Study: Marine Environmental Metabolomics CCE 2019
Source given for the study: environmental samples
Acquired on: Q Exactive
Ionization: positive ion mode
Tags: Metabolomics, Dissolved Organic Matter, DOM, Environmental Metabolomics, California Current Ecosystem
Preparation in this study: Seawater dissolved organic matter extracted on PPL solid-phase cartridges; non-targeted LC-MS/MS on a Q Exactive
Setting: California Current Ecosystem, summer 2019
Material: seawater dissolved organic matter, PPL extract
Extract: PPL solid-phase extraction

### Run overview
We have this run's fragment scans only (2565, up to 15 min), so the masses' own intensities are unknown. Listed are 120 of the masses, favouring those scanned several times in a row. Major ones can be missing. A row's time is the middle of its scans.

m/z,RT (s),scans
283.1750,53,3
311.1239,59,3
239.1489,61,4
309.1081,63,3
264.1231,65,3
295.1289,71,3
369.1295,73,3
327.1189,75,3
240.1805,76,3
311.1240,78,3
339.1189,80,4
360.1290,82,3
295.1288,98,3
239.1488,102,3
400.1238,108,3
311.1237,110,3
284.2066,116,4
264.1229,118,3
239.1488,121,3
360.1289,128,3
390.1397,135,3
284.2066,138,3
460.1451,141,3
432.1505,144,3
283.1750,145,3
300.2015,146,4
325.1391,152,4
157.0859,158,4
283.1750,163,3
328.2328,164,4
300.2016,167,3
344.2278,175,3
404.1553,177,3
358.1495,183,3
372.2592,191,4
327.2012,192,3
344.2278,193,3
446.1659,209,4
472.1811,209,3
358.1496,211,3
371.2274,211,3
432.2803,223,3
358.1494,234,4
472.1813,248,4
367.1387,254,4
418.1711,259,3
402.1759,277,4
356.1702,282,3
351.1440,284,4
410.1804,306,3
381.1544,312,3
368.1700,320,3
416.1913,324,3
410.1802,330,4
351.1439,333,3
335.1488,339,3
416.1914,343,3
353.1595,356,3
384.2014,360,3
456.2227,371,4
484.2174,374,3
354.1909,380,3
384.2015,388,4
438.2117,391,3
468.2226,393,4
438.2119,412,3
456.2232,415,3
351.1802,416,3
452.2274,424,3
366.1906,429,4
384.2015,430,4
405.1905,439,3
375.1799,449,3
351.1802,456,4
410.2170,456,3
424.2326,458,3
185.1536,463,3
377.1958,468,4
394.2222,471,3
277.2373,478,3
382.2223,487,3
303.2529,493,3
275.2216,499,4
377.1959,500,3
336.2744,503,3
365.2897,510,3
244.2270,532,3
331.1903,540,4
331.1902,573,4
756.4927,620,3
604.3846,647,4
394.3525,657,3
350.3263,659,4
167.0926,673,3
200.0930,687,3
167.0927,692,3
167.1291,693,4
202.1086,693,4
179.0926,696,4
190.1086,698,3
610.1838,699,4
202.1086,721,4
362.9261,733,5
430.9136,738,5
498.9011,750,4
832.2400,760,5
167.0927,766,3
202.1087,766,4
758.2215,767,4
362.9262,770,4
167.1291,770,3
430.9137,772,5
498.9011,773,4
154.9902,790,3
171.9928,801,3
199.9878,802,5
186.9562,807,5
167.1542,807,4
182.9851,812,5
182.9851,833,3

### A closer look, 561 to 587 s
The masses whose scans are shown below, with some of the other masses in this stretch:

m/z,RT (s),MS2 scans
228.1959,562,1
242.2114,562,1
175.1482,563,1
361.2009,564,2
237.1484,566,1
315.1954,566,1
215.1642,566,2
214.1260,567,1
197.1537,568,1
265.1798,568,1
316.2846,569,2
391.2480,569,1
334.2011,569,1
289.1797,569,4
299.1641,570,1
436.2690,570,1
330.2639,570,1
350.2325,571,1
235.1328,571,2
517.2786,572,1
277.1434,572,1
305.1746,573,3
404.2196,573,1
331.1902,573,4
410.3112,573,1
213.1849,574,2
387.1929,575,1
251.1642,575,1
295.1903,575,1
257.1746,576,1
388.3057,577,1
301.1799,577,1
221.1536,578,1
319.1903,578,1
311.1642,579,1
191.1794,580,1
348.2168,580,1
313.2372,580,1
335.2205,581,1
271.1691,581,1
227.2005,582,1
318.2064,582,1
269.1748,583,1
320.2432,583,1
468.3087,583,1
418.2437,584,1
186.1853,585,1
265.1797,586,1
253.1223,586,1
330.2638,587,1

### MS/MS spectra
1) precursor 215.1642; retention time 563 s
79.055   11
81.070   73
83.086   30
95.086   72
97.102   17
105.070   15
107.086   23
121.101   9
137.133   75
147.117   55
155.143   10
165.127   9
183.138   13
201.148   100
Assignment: C12H23O3+; most likely C12H22O3 as [M+H]+. No structure assigned. Confidence 1.00.
Peak formulas, by exact mass: m/z 79.055 C6H7+; m/z 81.070 C6H9+; m/z 83.086 C6H11+; m/z 95.086 C7H11+; m/z 97.102 C7H13+; m/z 105.070 C8H9+; m/z 107.086 C8H11+; m/z 121.101 C9H13+; m/z 137.133 C10H17+; m/z 147.117 C11H15+; m/z 155.143 C10H19O+; m/z 165.127 C11H17O+; m/z 183.138 C11H19O2+; m/z 201.148 C11H21O3+

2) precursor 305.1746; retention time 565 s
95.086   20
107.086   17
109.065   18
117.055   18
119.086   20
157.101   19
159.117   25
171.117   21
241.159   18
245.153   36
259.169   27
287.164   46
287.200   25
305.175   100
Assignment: Ion formula C18H25O4+; adduct and structure open. Confidence 1.00.
Peak formulas, by exact mass: m/z 95.086 C7H11+; m/z 107.086 C8H11+; m/z 109.065 C7H9O+; m/z 117.055 C5H9O3+; m/z 119.086 C9H11+; m/z 157.101 C12H13+; m/z 159.117 C12H15+; m/z 171.117 C13H15+; m/z 241.159 C17H21O+; m/z 259.169 C17H23O2+; m/z 305.175 precursor

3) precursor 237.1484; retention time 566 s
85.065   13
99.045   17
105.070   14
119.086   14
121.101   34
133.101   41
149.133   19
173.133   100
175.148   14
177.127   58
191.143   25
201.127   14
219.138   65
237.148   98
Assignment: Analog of Damsin (C=C1C(=O)OC2C1CCC(C)C1CCC(=O)C12C); mass difference -12.0000, -C. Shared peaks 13, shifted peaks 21. So [M+H]+ of C14H20O3. The scaffold is a hypothesis.
Peak formulas, by exact mass: m/z 85.065 C5H9O+; m/z 105.070 C8H9+; m/z 119.086 C9H11+; m/z 121.101 C9H13+; m/z 133.101 C10H13+; m/z 149.133 C11H17+; m/z 173.133 C13H17+; m/z 175.148 C13H19+; m/z 177.127 C12H17O+; m/z 191.143 C13H19O+; m/z 201.127 C14H17O+; m/z 219.138 C14H19O2+; m/z 237.148 precursor

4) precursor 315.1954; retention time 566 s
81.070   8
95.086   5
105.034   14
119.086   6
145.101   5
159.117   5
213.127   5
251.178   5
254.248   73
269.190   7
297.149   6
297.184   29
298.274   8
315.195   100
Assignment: Ion formula C20H27O3+; adduct and structure open.

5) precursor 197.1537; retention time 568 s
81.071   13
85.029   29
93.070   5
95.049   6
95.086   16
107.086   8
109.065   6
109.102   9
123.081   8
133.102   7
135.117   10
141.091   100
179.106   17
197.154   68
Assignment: Ion formula C12H21O2+; adduct and structure open. Confidence 1.00.
Peak formulas, by exact mass: m/z 81.071 C6H9+; m/z 85.029 C4H5O2+; m/z 93.070 C7H9+; m/z 95.049 C6H7O+; m/z 95.086 C7H11+; m/z 107.086 C8H11+; m/z 109.065 C7H9O+; m/z 109.102 C8H13+; m/z 123.081 C8H11O+; m/z 133.102 C10H13+; m/z 135.117 C10H15+; m/z 141.091 C8H13O2+; m/z 197.154 precursor

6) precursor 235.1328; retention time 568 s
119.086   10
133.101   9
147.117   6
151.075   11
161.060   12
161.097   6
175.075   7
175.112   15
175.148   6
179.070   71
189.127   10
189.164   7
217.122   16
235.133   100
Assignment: C14H19O3+; most likely C14H18O3 as [M+H]+. No structure assigned. Confidence 0.74.
Peak formulas, by exact mass: m/z 119.086 C9H11+; m/z 133.101 C10H13+; m/z 147.117 C11H15+; m/z 151.075 C9H11O2+; m/z 161.060 C10H9O2+; m/z 161.097 C11H13O+; m/z 175.112 C12H15O+; m/z 179.070 C10H11O3+; m/z 189.127 C13H17O+; m/z 217.122 C14H17O2+; m/z 235.133 precursor

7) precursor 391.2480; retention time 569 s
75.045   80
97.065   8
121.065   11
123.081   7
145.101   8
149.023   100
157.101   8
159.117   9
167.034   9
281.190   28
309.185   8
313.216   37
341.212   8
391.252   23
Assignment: C23H35O5+; most likely C23H34O5 as [M+H]+. No structure assigned. Confidence 0.72.
Peak formulas, by exact mass: m/z 75.045 C3H7O2+; m/z 97.065 C6H9O+; m/z 121.065 C8H9O+; m/z 123.081 C8H11O+; m/z 145.101 C11H13+; m/z 149.023 C8H5O3+; m/z 157.101 C12H13+; m/z 159.117 C12H15+; m/z 167.034 C8H7O4+; m/z 341.212 C22H29O3+; m/z 391.252 precursor
Possible structures for C23H34O5 [M+H]+ (probability): COC(OC)C(=O)C1CCC2C3CCC4=CC(=O)CCC4(C)C3C(O)CC12C, p=0.19; COC(OC)C12CCC(=O)C=C1CCC1C3CCC(OC(C)=O)C3(C)CCC12, p=0.16; COC1=CC2=CCC3C(CCC4(C)C3CCC4(O)C(OC)C(=O)O)C2(C)CC1, p=0.13; COCC(=O)C1(OC)CCC2C3CCC4=CC(=O)CCC4(C)C3C(O)CC21C, p=0.03; other, p=0.49

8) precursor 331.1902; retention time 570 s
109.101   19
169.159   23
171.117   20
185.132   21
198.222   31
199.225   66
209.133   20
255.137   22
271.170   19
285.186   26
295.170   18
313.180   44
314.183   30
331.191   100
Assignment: Ion formula C20H27O4+; adduct and structure open. Confidence 0.99.
Peak formulas, by exact mass: m/z 109.101 C8H13+; m/z 169.159 C11H21O+; m/z 171.117 C13H15+; m/z 185.132 C14H17+; m/z 209.133 C16H17+; m/z 271.170 C18H23O2+; m/z 285.186 C19H25O2+; m/z 295.170 C20H23O2+; m/z 331.191 precursor

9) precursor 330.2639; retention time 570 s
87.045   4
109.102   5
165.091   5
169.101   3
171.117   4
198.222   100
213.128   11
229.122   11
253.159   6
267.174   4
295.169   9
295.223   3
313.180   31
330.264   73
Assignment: C18H36NO4+; most likely C18H35NO4 as [M+H]+. No structure assigned. Confidence 0.70.
Peak formulas, by exact mass: m/z 109.102 C8H13+; m/z 165.091 C10H13O2+; m/z 171.117 C13H15+; m/z 198.222 C13H28N+; m/z 330.264 precursor

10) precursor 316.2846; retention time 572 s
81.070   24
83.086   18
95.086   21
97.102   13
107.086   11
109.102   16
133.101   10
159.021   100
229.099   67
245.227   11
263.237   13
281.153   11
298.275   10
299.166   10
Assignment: C18H38NO3+; most likely C18H34O3 as [M+NH4]+. No structure assigned.

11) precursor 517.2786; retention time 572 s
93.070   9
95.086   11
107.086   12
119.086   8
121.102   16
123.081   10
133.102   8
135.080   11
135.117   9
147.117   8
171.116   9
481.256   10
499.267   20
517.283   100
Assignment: Tentative formulas, best first: C31H35F2N4O+ 0.85. The first would be C31H34F2N4O as [M+H]+. Under C31H35F2N4O+: fragments: 499.267 C31H33F2N4+, 147.117 C11H15+, 135.117 C10H15+, 135.080 C9H11O+, 123.081 C8H11O+, 121.102 C9H13+, 119.086 C9H11+, 95.086 C7H11+, 93.070 C7H9+. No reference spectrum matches.

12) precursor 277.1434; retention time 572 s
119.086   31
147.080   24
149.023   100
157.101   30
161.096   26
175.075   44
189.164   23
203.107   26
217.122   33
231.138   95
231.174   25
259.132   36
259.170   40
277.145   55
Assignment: Ion formula C16H21O4+; adduct and structure open. Confidence 0.99.
Peak formulas, by exact mass: m/z 119.086 C9H11+; m/z 147.080 C10H11O+; m/z 149.023 C8H5O3+; m/z 157.101 C12H13+; m/z 161.096 C11H13O+; m/z 175.075 C11H11O2+; m/z 189.164 C14H21+; m/z 203.107 C13H15O2+; m/z 217.122 C14H17O2+; m/z 231.138 C15H19O2+; m/z 277.145 precursor

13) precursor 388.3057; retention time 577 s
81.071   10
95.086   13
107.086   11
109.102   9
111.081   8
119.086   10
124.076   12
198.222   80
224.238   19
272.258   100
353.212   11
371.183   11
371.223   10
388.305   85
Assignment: Best ion formula, uncertain: C21H42NO5+. Confidence 0.86.
Peak formulas, by exact mass: m/z 81.071 C6H9+; m/z 95.086 C7H11+; m/z 107.086 C8H11+; m/z 109.102 C8H13+; m/z 111.081 C7H11O+; m/z 119.086 C9H11+; m/z 124.076 C7H10NO+; m/z 198.222 C13H28N+; m/z 224.238 C15H30N+; m/z 388.305 precursor

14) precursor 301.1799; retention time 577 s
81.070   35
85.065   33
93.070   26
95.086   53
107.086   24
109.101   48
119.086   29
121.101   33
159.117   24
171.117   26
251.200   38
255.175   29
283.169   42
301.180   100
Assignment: Ion formula C19H25O3+; adduct and structure open. Confidence 1.00.
Peak formulas, by exact mass: m/z 81.070 C6H9+; m/z 85.065 C5H9O+; m/z 93.070 C7H9+; m/z 95.086 C7H11+; m/z 107.086 C8H11+; m/z 109.101 C8H13+; m/z 119.086 C9H11+; m/z 121.101 C9H13+; m/z 159.117 C12H15+; m/z 171.117 C13H15+; m/z 255.175 C18H23O+; m/z 283.169 C19H23O2+; m/z 301.180 precursor

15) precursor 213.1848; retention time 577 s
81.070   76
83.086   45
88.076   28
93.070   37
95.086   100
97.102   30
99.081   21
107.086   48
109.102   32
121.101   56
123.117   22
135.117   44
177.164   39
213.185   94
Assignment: Ion formula C13H25O2+; adduct and structure open. Confidence 1.00.
Peak formulas, by exact mass: m/z 81.070 C6H9+; m/z 83.086 C6H11+; m/z 93.070 C7H9+; m/z 95.086 C7H11+; m/z 97.102 C7H13+; m/z 99.081 C6H11O+; m/z 107.086 C8H11+; m/z 109.102 C8H13+; m/z 123.117 C9H15+; m/z 135.117 C10H15+; m/z 177.164 C13H21+; m/z 213.185 precursor

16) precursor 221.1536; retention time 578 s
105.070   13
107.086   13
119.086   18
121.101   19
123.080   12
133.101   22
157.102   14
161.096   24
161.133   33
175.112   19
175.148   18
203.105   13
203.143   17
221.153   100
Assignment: Ion formula C14H21O2+; adduct and structure open. Confidence 1.00.
Peak formulas, by exact mass: m/z 105.070 C8H9+; m/z 107.086 C8H11+; m/z 119.086 C9H11+; m/z 121.101 C9H13+; m/z 123.080 C8H11O+; m/z 133.101 C10H13+; m/z 157.102 C12H13+; m/z 161.096 C11H13O+; m/z 161.133 C12H17+; m/z 175.112 C12H15O+; m/z 175.148 C13H19+; m/z 203.143 C14H19O+; m/z 221.153 precursor

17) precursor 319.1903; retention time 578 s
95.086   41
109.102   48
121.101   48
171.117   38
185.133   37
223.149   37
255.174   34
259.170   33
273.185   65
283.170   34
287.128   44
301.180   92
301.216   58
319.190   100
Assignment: Ion formula C19H27O4+; adduct and structure open. Confidence 1.00.
Peak formulas, by exact mass: m/z 95.086 C7H11+; m/z 109.102 C8H13+; m/z 121.101 C9H13+; m/z 171.117 C13H15+; m/z 185.133 C14H17+; m/z 223.149 C17H19+; m/z 255.174 C18H23O+; m/z 259.170 C17H23O2+; m/z 273.185 C18H25O2+; m/z 283.170 C19H23O2+; m/z 301.180 C19H25O3+; m/z 319.190 precursor

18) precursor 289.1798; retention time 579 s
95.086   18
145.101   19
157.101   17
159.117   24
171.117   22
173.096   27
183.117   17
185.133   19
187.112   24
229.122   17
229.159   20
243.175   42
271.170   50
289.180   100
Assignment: Ion formula C18H25O3+; adduct and structure open. Confidence 0.97.
Peak formulas, by exact mass: m/z 95.086 C7H11+; m/z 145.101 C11H13+; m/z 157.101 C12H13+; m/z 159.117 C12H15+; m/z 171.117 C13H15+; m/z 173.096 C12H13O+; m/z 183.117 C14H15+; m/z 185.133 C14H17+; m/z 187.112 C13H15O+; m/z 229.159 C16H21O+; m/z 243.175 C17H23O+; m/z 271.170 C18H23O2+; m/z 289.180 precursor

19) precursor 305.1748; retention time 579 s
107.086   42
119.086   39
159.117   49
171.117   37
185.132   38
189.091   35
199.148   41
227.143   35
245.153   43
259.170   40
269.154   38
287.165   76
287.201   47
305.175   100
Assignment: Ion formula C18H25O4+; adduct and structure open. Confidence 1.00.
Peak formulas, by exact mass: m/z 107.086 C8H11+; m/z 119.086 C9H11+; m/z 159.117 C12H15+; m/z 171.117 C13H15+; m/z 185.132 C14H17+; m/z 189.091 C12H13O2+; m/z 199.148 C15H19+; m/z 227.143 C16H19O+; m/z 259.170 C17H23O2+; m/z 269.154 C18H21O2+; m/z 287.165 C18H23O3+; m/z 305.175 precursor

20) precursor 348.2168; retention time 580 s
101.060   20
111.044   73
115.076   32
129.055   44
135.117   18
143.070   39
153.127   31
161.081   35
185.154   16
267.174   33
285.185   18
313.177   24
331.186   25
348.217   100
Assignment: Ion formula C20H30NO4+; adduct and structure open. Confidence 0.99.
Peak formulas, by exact mass: m/z 101.060 C5H9O2+; m/z 111.044 C6H7O2+; m/z 115.076 C6H11O2+; m/z 129.055 C6H9O3+; m/z 135.117 C10H15+; m/z 143.070 C7H11O3+; m/z 153.127 C10H17O+; m/z 161.081 C7H13O4+; m/z 185.154 C11H21O2+; m/z 267.174 C19H23O+; m/z 348.217 precursor

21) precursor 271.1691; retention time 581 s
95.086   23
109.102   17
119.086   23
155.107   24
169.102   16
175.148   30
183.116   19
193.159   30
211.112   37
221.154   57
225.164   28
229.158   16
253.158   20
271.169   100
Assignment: Ion formula C18H23O2+; adduct and structure open. Confidence 1.00.
Peak formulas, by exact mass: m/z 95.086 C7H11+; m/z 109.102 C8H13+; m/z 119.086 C9H11+; m/z 155.107 C9H15O2+; m/z 169.102 C13H13+; m/z 175.148 C13H19+; m/z 183.116 C14H15+; m/z 211.112 C15H15O+; m/z 221.154 C14H21O2+; m/z 225.164 C17H21+; m/z 271.169 precursor

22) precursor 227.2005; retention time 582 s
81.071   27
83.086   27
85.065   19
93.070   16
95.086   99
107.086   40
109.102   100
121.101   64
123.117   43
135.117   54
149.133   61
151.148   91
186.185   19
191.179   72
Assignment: Ion formula C14H27O2+; adduct and structure open. Confidence 1.00.
Peak formulas, by exact mass: m/z 81.071 C6H9+; m/z 83.086 C6H11+; m/z 85.065 C5H9O+; m/z 93.070 C7H9+; m/z 95.086 C7H11+; m/z 107.086 C8H11+; m/z 109.102 C8H13+; m/z 121.101 C9H13+; m/z 123.117 C9H15+; m/z 149.133 C11H17+; m/z 151.148 C11H19+; m/z 191.179 C14H23+

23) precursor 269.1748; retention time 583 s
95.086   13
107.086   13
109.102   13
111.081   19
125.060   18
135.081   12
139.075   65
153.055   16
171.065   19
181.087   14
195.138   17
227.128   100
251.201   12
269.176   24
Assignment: Ion formula C15H25O4+; adduct and structure open. Confidence 0.99.
Peak formulas, by exact mass: m/z 95.086 C7H11+; m/z 107.086 C8H11+; m/z 109.102 C8H13+; m/z 111.081 C7H11O+; m/z 125.060 C7H9O2+; m/z 135.081 C9H11O+; m/z 139.075 C8H11O2+; m/z 153.055 C8H9O3+; m/z 171.065 C8H11O4+; m/z 181.087 C10H13O3+; m/z 195.138 C12H19O2+; m/z 227.128 C12H19O4+; m/z 269.176 precursor

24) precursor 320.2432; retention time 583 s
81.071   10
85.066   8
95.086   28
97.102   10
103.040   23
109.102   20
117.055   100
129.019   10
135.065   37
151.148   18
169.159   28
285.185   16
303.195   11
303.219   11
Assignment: Best ion formula, uncertain: C16H34NO5+.
Peak formulas, by exact mass: m/z 81.071 C6H9+; m/z 85.066 C5H9O+; m/z 95.086 C7H11+; m/z 97.102 C7H13+; m/z 103.040 C4H7O3+; m/z 109.102 C8H13+; m/z 117.055 C5H9O3+; m/z 129.019 C5H5O4+; m/z 135.065 C5H11O4+; m/z 151.148 C11H19+; m/z 169.159 C11H21O+

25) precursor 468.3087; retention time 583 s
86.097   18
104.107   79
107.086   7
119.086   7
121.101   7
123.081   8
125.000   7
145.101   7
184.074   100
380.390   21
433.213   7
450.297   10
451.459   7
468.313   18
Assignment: Fragments are those of a lysophosphatidylcholine. Mass fits LPC 14:0, C22H46NO7P, as [M+H]+.
Peak formulas, by exact mass: m/z 86.097 C5H12N+; m/z 104.107 C5H14NO+; m/z 107.086 C8H11+; m/z 119.086 C9H11+; m/z 121.101 C9H13+; m/z 123.081 C8H11O+; m/z 125.000 C2H6O4P+; m/z 145.101 C11H13+; m/z 184.074 C5H15NO4P+; m/z 468.313 precursor

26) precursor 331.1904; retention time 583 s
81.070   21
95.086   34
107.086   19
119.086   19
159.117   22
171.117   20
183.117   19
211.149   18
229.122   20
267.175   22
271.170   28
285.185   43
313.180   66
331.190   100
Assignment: Ion formula C20H27O4+; adduct and structure open. Confidence 0.99.
Peak formulas, by exact mass: m/z 81.070 C6H9+; m/z 95.086 C7H11+; m/z 107.086 C8H11+; m/z 119.086 C9H11+; m/z 159.117 C12H15+; m/z 171.117 C13H15+; m/z 183.117 C14H15+; m/z 211.149 C16H19+; m/z 229.122 C15H17O2+; m/z 267.175 C19H23O+; m/z 271.170 C18H23O2+; m/z 285.185 C19H25O2+; m/z 313.180 C20H25O3+; m/z 331.190 precursor

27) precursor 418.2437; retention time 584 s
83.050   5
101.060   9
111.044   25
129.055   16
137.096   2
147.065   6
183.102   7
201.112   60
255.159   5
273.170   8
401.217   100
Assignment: Ion formula C20H36NO8+; adduct and structure open. Confidence 1.00. Class: Carboxylic acids and derivatives.
Peak formulas, by exact mass: m/z 83.050 C5H7O+; m/z 101.060 C5H9O2+; m/z 111.044 C6H7O2+; m/z 129.055 C6H9O3+; m/z 147.065 C6H11O4+; m/z 183.102 C10H15O3+; m/z 201.112 C10H17O4+; m/z 255.159 C14H23O4+; m/z 273.170 C14H25O5+; m/z 401.217 C20H33O8+

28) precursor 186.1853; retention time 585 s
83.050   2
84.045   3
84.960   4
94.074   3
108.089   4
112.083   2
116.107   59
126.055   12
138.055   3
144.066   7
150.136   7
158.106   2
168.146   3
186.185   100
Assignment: C11H24NO+; most likely C11H23NO as [M+H]+. No structure assigned. Confidence 0.94.
Peak formulas, by exact mass: m/z 116.107 C6H14NO+; m/z 186.185 precursor
Possible structures for C11H23NO [M+H]+ (probability): N-[(2S)-2-methylbutyl]hexanamide, CCCCCC(=O)NCC(C)CC, p=0.20; N-pentylhexanamide, CCCCCNC(=O)CCCCC, p=0.08; CCC(C)CNC(=O)C(C)C(C)C (in silico), p=0.07; 3-methyl-N-(2-methylbutyl)pentanamide, CCC(C)CNC(=O)CC(C)CC, p=0.05; other, p=0.60

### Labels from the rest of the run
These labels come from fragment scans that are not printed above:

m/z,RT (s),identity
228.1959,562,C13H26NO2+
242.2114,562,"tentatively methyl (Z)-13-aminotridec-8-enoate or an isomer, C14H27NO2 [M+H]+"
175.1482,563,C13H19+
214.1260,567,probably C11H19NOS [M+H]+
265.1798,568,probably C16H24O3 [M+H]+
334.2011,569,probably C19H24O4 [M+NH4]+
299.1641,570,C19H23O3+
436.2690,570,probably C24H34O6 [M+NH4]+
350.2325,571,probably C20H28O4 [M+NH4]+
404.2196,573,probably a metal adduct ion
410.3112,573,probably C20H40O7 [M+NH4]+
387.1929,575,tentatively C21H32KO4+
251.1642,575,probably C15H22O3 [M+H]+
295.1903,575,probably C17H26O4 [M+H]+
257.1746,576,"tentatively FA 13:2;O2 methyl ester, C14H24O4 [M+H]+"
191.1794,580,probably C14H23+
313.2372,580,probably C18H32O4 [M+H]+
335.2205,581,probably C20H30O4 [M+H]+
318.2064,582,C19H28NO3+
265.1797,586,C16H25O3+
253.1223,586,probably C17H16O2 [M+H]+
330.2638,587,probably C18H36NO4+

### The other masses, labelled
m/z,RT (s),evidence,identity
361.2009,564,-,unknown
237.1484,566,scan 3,probably C14H20O3 [M+H]+
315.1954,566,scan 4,probably C20H27O3+
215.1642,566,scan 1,probably C12H22O3 [M+H]+
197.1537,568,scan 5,C12H21O2+
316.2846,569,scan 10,probably C18H34O3 [M+NH4]+
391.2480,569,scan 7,probably C23H34O5 [M+H]+
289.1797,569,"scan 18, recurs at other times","C18H25O3+ (perhaps background, or a peak's tail)"
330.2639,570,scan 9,probably C18H35NO4 [M+H]+
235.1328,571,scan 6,probably C14H18O3 [M+H]+
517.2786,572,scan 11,unknown
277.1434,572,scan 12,C16H21O4+
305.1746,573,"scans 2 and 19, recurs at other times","C18H25O4+ (perhaps background, or a peak's tail)"
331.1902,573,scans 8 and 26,C20H27O4+
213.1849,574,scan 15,C13H25O2+
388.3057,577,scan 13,tentatively C21H42NO5+
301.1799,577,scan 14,C19H25O3+
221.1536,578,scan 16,C14H21O2+
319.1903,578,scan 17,C19H27O4+
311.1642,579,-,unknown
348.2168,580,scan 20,C20H30NO4+
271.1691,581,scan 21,C18H23O2+
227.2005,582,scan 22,C14H27O2+
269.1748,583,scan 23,C15H25O4+
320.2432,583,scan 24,tentatively C16H34NO5+
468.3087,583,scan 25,"LPC 14:0, C22H46NO7P [M+H]+"
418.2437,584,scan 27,C20H36NO8+
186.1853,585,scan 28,probably C11H23NO [M+H]+